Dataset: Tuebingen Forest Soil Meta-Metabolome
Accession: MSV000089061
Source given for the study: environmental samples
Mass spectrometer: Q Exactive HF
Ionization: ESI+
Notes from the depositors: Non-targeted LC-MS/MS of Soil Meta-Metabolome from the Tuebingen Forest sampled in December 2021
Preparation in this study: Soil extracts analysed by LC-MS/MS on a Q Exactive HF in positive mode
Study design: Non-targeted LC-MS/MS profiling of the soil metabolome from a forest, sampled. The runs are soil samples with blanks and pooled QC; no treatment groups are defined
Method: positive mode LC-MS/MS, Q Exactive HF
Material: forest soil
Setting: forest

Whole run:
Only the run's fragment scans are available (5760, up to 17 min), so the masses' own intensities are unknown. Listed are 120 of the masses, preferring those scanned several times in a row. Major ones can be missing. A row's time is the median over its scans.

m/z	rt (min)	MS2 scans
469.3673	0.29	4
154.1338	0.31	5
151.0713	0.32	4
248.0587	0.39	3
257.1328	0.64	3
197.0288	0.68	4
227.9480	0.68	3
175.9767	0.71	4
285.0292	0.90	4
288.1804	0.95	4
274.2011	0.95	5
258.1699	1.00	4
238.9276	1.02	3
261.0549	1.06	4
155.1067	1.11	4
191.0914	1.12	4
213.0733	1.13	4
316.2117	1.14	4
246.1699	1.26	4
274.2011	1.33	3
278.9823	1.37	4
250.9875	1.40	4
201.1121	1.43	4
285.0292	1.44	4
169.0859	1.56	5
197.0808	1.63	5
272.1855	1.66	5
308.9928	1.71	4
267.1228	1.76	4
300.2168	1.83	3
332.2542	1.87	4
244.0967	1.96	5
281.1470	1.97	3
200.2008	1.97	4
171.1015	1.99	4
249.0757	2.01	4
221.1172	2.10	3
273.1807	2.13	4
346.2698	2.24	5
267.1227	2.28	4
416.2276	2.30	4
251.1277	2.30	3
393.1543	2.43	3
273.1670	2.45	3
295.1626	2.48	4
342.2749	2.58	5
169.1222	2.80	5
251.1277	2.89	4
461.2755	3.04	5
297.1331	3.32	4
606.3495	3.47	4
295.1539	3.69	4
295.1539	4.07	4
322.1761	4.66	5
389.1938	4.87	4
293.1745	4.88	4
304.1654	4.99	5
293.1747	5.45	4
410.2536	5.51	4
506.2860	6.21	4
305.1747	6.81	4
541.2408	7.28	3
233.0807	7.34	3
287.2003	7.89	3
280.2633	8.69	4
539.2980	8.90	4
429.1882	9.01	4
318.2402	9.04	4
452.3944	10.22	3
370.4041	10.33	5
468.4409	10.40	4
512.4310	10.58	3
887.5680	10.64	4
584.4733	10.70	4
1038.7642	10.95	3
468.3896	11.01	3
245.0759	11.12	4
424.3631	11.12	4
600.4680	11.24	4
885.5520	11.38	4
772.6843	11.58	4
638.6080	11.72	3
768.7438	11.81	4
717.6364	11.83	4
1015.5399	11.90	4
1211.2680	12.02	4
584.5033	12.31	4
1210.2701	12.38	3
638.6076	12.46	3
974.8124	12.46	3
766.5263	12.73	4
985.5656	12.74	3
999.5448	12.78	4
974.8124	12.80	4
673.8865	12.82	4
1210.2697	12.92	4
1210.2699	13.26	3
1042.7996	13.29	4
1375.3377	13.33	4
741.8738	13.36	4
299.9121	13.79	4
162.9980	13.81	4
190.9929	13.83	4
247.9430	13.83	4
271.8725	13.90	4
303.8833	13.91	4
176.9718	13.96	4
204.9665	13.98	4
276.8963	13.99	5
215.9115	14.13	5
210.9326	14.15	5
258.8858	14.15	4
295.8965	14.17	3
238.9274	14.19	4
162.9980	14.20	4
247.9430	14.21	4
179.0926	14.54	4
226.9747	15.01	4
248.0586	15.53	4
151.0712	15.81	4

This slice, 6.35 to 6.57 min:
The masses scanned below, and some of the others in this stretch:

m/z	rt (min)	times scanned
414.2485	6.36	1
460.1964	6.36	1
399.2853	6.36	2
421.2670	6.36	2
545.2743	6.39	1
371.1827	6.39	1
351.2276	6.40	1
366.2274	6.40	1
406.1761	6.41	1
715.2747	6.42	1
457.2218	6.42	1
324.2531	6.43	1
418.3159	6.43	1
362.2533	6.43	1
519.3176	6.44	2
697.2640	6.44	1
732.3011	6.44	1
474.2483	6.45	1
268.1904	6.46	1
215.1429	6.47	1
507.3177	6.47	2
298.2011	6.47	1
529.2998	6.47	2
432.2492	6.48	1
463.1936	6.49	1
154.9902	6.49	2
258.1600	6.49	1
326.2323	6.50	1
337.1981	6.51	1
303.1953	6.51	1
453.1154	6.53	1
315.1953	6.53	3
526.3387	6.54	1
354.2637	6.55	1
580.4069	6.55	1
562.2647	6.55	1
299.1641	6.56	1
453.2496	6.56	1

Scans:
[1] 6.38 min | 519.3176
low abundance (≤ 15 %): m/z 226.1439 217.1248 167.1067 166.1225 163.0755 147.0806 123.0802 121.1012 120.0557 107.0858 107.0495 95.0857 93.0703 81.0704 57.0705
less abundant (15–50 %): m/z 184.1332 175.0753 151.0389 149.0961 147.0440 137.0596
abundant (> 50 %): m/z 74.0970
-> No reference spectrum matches. Formula candidates: C27H43N4O6+ 0.25. By mass alone: 151.0389 C8H7O3+, 120.0557 C6H6N3+, 107.0858 C8H11+, 107.0495 C7H7O+, 95.0857 C7H11+, 93.0703 C7H9+, 81.0704 C6H9+, 74.0970 C4H12N+, 57.0705 C4H9+.

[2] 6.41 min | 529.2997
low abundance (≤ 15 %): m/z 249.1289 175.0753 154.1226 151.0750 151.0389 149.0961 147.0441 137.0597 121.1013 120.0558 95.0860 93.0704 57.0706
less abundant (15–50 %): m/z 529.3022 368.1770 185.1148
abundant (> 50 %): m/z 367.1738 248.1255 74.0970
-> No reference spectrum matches. No confident formula. By mass alone: 154.1226 C9H16NO+, 151.0389 C8H7O3+, 120.0558 C6H6N3+, 74.0970 C4H12N+.

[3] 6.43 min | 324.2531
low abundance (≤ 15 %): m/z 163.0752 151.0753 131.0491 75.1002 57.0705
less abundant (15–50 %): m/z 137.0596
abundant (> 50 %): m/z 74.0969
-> The ion is C19H34NO3+.
Peak assignments:
163.0752 C10H11O2+
151.0753 C9H11O2+
137.0596 C8H9O2+
131.0491 C9H7O+
57.0705 C4H9+

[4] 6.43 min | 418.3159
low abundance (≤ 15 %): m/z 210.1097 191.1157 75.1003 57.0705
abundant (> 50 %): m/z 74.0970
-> Tentative composition C22H44NO6+.
Peak assignments:
74.0970 C4H12N+
57.0705 C4H9+

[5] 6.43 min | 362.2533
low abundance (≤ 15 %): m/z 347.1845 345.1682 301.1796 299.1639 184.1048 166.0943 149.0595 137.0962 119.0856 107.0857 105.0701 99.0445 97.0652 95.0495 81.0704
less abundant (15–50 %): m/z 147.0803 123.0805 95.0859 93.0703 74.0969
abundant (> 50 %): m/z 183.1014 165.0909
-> The ion is C18H36NO6+.
Peak assignments:
183.1014 C10H15O3+
165.0909 C10H13O2+
149.0595 C9H9O2+
137.0962 C9H13O+
119.0856 C9H11+
107.0857 C8H11+
105.0701 C8H9+
99.0445 C5H7O2+
97.0652 C6H9O+
95.0859 C7H11+
95.0495 C6H7O+
93.0703 C7H9+
81.0704 C6H9+

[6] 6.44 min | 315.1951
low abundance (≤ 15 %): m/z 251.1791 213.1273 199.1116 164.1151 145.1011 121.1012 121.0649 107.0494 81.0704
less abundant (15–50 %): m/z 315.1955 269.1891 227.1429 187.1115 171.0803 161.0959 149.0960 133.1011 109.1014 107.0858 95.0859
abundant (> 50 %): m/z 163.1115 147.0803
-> The ion is C20H27O3+.
Peak assignments:
315.1955 C20H27O3+ precursor
251.1791 C19H23+
227.1429 C16H19O+
213.1273 C15H17O+
199.1116 C14H15O+
187.1115 C13H15O+
171.0803 C12H11O+
163.1115 C11H15O+
161.0959 C11H13O+
121.0649 C8H9O+
109.1014 C8H13+
107.0858 C8H11+
107.0494 C7H7O+
95.0859 C7H11+
81.0704 C6H9+
Structure candidates for C20H26O3 [M+H]+, most likely first:
CC(C)c1ccc2c(c1)C(=O)CC1C(C)(C(=O)O)CCCC21C 0.06
12-Oxograndiflorenic acid, C=C1CC23CCC4C(C)(C(=O)O)CCCC4(C)C2=CC(=O)C1C3 0.04
something else 0.90

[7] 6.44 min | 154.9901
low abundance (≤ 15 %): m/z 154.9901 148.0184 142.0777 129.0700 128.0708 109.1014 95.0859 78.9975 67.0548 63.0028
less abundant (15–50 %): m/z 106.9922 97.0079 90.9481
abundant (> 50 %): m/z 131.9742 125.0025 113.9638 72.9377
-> Probably not a sample metabolite as such: iron adduct ion, FeC4H7N2O+.

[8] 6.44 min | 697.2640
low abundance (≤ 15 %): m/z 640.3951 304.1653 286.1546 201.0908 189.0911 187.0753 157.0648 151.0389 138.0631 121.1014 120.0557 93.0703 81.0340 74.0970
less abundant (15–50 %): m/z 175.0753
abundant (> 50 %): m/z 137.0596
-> Tentative composition C40H41O11+. This ion alone may not settle the call.
Peak assignments:
201.0908 C13H13O2+
189.0911 C12H13O2+
187.0753 C12H11O2+
175.0753 C11H11O2+
157.0648 C11H9O+
151.0389 C8H7O3+
137.0596 C8H9O2+
93.0703 C7H9+
81.0340 C5H5O+

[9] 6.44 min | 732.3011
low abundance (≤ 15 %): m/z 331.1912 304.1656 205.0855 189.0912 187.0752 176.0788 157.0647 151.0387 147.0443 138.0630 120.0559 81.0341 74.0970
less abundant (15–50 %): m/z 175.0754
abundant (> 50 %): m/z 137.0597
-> Tentatively COc1cc(C2OCC3C(c4cc(OC)c(O)c(-c5cc(C6OCC7C(c8ccc(O)c(OC)c8)OCC67)cc(OC)c5O)c4)OCC23)ccc1O or a related isomer (C40H42O12, [M+NH4]+).
Peak assignments:
331.1912 C20H27O4+
205.0855 C12H13O3+
189.0912 C12H13O2+
187.0752 C12H11O2+
175.0754 C11H11O2+
157.0647 C11H9O+
151.0387 C8H7O3+
147.0443 C9H7O2+
137.0597 C8H9O2+
81.0341 C5H5O+
Structure candidates for C40H42O12 [M+NH4]+, most likely first:
COc1cc(C2OCC3C(c4cc(OC)c(O)c(-c5cc(C6OCC7C(c8ccc(O)c(OC)c8)OCC67)cc(OC)c5O)c4)OCC23)ccc1O 0.39
something else 0.61

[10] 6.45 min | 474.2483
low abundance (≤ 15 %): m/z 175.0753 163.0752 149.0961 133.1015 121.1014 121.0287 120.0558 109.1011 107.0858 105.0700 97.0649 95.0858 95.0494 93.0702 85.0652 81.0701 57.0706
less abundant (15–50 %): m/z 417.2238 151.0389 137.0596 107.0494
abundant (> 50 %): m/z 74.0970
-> Tentative composition C26H36NO7+.
Peak assignments:
175.0753 C11H11O2+
163.0752 C10H11O2+
151.0389 C8H7O3+
137.0596 C8H9O2+
121.0287 C7H5O2+
109.1011 C8H13+
107.0858 C8H11+
107.0494 C7H7O+
105.0700 C8H9+
97.0649 C6H9O+
95.0858 C7H11+
95.0494 C6H7O+
93.0702 C7H9+
85.0652 C5H9O+
81.0701 C6H9+
74.0970 C4H12N+
57.0706 C4H9+
Structure candidates for C26H32O7 [M+NH4]+, most likely first:
CC12OC3CC(O1)C1(C=O)C4CCC5(C)C(c6ccc(=O)oc6)CCC5(O)C4CCC1(C3)O2 0.13
something else 0.87

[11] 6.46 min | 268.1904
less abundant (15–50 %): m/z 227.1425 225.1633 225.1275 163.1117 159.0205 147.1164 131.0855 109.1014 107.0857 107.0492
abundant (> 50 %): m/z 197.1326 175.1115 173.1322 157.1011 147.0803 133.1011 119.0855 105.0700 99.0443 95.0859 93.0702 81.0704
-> Ion C15H26NO3+, likely [M+NH4]+ of C15H22O3; structure open.
Peak assignments:
197.1326 C15H17+
175.1115 C12H15O+
173.1322 C13H17+
163.1117 C11H15O+
157.1011 C12H13+
147.1164 C11H15+
119.0855 C9H11+
109.1014 C8H13+
107.0857 C8H11+
107.0492 C7H7O+
105.0700 C8H9+
99.0443 C5H7O2+
95.0859 C7H11+
93.0702 C7H9+
81.0704 C6H9+

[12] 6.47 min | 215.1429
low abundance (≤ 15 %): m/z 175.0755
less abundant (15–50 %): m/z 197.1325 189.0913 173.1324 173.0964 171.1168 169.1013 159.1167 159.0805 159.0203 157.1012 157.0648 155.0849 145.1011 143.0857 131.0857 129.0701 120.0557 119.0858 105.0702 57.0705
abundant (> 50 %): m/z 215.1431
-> The ion is C15H19O+.
Peak assignments:
215.1431 C15H19O+ precursor
197.1325 C15H17+
173.1324 C13H17+
173.0964 C12H13O+
171.1168 C13H15+
169.1013 C13H13+
159.0805 C11H11O+
157.1012 C12H13+
157.0648 C11H9O+
143.0857 C11H11+
129.0701 C10H9+
119.0858 C9H11+
105.0702 C8H9+
57.0705 C4H9+

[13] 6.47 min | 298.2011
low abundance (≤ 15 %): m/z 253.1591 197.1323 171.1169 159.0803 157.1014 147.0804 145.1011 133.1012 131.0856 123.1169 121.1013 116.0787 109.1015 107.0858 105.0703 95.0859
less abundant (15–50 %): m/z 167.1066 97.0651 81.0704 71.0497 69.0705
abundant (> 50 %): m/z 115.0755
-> Ion C16H28NO4+, likely [M+NH4]+ of C16H24O4; structure open.
Peak assignments:
197.1323 C15H17+
171.1169 C13H15+
167.1066 C10H15O2+
159.0803 C11H11O+
157.1014 C12H13+
123.1169 C9H15+
115.0755 C6H11O2+
109.1015 C8H13+
107.0858 C8H11+
105.0703 C8H9+
97.0651 C6H9O+
95.0859 C7H11+
81.0704 C6H9+
71.0497 C4H7O+
69.0705 C5H9+

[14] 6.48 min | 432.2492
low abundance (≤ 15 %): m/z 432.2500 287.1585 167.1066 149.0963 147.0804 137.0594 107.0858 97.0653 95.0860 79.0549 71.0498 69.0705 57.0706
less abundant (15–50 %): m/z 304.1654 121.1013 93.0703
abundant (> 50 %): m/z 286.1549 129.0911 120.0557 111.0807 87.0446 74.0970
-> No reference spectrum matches. Formula candidates: C23H34N3O5+ 0.66. If right, neutral C23H33N3O5, [M+H]+. Under C23H34N3O5+: peaks explained: 304.1654 C16H22N3O3+, 286.1549 C16H20N3O2+, 167.1066 C10H15O2+, 137.0594 C8H9O2+, 129.0911 C7H13O2+, 120.0557 C6H6N3+, 111.0807 C7H11O+, 107.0858 C8H11+, 97.0653 C6H9O+, 95.0860 C7H11+, 93.0703 C7H9+, 87.0446 C4H7O2+, 79.0549 C6H7+, 74.0970 C4H12N+, 71.0498 C4H7O+, 69.0705 C5H9+, 57.0706 C4H9+.

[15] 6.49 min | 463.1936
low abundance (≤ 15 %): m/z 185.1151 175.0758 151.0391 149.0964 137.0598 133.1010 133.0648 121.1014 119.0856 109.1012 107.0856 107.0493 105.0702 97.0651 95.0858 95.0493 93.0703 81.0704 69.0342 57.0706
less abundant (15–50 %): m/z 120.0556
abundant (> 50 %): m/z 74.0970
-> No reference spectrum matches. Formula candidates: C20H27N6O7+ 0.22. By mass alone: 133.0648 C9H9O+, 120.0556 C6H6N3+, 119.0856 C9H11+, 109.1012 C8H13+, 107.0856 C8H11+, 107.0493 C7H7O+, 105.0702 C8H9+, 97.0651 C6H9O+, 95.0858 C7H11+, 95.0493 C6H7O+, 93.0703 C7H9+, 81.0704 C6H9+, 74.0970 C4H12N+.

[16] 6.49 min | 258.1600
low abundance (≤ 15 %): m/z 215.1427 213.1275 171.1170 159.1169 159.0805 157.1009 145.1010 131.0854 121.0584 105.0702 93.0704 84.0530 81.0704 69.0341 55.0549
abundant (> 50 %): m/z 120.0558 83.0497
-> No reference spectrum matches. Formula candidates: C15H20N3O+ 0.75. If right, neutral C15H19N3O, [M+H]+. Under C15H20N3O+: fragment formulas: 171.1170 C13H15+, 159.0805 C11H11O+, 157.1009 C12H13+, 120.0558 C6H6N3+, 105.0702 C8H9+, 93.0704 C7H9+, 83.0497 C5H7O+, 81.0704 C6H9+, 69.0341 C4H5O+, 55.0549 C4H7+.

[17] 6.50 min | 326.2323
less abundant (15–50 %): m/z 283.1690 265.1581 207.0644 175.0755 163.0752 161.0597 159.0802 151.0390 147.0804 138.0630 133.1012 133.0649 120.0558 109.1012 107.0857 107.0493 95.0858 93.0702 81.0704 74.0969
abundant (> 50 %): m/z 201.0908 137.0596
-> The ion is C18H32NO4+.
Peak assignments:
175.0755 C11H11O2+
163.0752 C10H11O2+
161.0597 C10H9O2+
159.0802 C11H11O+
151.0390 C8H7O3+
137.0596 C8H9O2+
133.0649 C9H9O+
109.1012 C8H13+
107.0857 C8H11+
107.0493 C7H7O+
95.0858 C7H11+
93.0702 C7H9+
81.0704 C6H9+
74.0969 C4H12N+

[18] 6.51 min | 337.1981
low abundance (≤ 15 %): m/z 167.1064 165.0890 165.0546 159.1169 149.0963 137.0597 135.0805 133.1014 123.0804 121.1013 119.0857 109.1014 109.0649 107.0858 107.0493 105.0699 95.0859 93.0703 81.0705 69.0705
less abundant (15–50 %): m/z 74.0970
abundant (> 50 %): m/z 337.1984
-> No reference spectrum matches. No confident formula. By mass alone: 119.0857 C9H11+, 109.1014 C8H13+, 109.0649 C7H9O+, 107.0858 C8H11+, 107.0493 C7H7O+, 105.0699 C8H9+, 95.0859 C7H11+, 93.0703 C7H9+, 81.0705 C6H9+, 74.0970 C4H12N+, 69.0705 C5H9+.

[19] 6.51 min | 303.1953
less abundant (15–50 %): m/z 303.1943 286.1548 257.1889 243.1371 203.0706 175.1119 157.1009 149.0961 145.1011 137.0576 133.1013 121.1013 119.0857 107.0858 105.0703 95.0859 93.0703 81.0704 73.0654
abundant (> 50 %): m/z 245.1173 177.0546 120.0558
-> The ion is C19H27O3+.
Peak assignments:
303.1943 C19H27O3+ precursor
245.1173 C15H17O3+
203.0706 C12H11O3+
177.0546 C10H9O3+
175.1119 C12H15O+
157.1009 C12H13+
119.0857 C9H11+
107.0858 C8H11+
105.0703 C8H9+
95.0859 C7H11+
93.0703 C7H9+
81.0704 C6H9+
73.0654 C4H9O+

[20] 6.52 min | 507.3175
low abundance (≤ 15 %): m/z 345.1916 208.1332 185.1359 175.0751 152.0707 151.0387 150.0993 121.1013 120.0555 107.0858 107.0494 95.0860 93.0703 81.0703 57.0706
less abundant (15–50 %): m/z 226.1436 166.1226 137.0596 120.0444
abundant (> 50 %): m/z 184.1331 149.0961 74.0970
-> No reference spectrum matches. No confident formula. By mass alone: 166.1226 C10H16NO+, 152.0707 C8H10NO2+, 120.0555 C6H6N3+, 107.0858 C8H11+, 107.0494 C7H7O+, 95.0860 C7H11+, 93.0703 C7H9+, 81.0703 C6H9+, 74.0970 C4H12N+.

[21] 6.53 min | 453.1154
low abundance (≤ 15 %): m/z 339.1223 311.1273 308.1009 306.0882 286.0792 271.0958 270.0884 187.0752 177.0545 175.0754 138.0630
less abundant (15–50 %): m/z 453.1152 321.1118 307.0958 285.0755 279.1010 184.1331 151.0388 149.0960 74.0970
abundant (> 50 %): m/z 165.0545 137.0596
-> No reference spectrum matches. No confident formula. By mass alone: 151.0388 C8H7O3+, 74.0970 C4H12N+.

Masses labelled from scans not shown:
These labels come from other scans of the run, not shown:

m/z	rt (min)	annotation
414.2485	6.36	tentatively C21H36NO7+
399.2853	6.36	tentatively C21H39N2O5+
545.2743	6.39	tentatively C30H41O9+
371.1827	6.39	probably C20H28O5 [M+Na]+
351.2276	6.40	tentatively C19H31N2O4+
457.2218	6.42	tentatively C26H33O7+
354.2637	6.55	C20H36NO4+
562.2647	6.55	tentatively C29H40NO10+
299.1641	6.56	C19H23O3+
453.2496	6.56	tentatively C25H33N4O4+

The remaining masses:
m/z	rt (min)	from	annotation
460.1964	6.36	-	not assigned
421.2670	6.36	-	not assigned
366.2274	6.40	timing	probably [M+NH4]+ of the molecule that gives 371.1827 (C20H28O5)
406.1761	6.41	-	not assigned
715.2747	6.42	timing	probably [M+H]+ of the molecule that gives 732.3011 (C40H42O12)
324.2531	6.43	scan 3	C19H34NO3+
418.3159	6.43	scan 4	tentatively C22H44NO6+
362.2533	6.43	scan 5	C18H36NO6+
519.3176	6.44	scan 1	not assigned
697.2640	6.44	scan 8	tentatively C40H41O11+
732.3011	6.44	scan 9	tentatively COc1cc(C2OCC3C(c4cc(OC)c(O)c(-c5cc(C6OCC7C(c8ccc(O)c(OC)c8)OCC67)cc(OC)c5O)c4)OCC23)ccc1O or an isomer, C40H42O12 [M+NH4]+
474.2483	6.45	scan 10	tentatively C26H36NO7+
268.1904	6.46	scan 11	probably C15H22O3 [M+NH4]+
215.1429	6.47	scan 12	C15H19O+
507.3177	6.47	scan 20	not assigned
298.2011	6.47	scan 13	probably C16H24O4 [M+NH4]+
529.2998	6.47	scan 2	not assigned
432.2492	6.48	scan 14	not assigned
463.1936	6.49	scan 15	not assigned
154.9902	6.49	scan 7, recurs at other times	probably an iron adduct ion (perhaps background, or a peak's tail)
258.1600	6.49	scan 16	not assigned
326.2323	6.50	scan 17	C18H32NO4+
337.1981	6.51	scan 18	not assigned
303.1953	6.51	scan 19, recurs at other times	C19H27O3+ (perhaps background, or a peak's tail)
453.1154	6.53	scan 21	not assigned
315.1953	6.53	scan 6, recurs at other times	C20H27O3+ (perhaps background, or a peak's tail)
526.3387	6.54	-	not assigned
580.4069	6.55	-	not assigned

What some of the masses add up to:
- At 6.39 min, 2 masses probably come from one molecule, C20H28O5: 371.1827 [M+Na]+ and 366.2274 [M+NH4]+.
- At 6.44 min, 2 masses probably come from one molecule, tentatively COc1cc(C2OCC3C(c4cc(OC)c(O)c(-c5cc(C6OCC7C(c8ccc(O)c(OC)c8)OCC67)cc(OC)c5O)c4)OCC23)ccc1O or an isomer (C40H42O12): 732.3011 [M+NH4]+ and 715.2747 [M+H]+.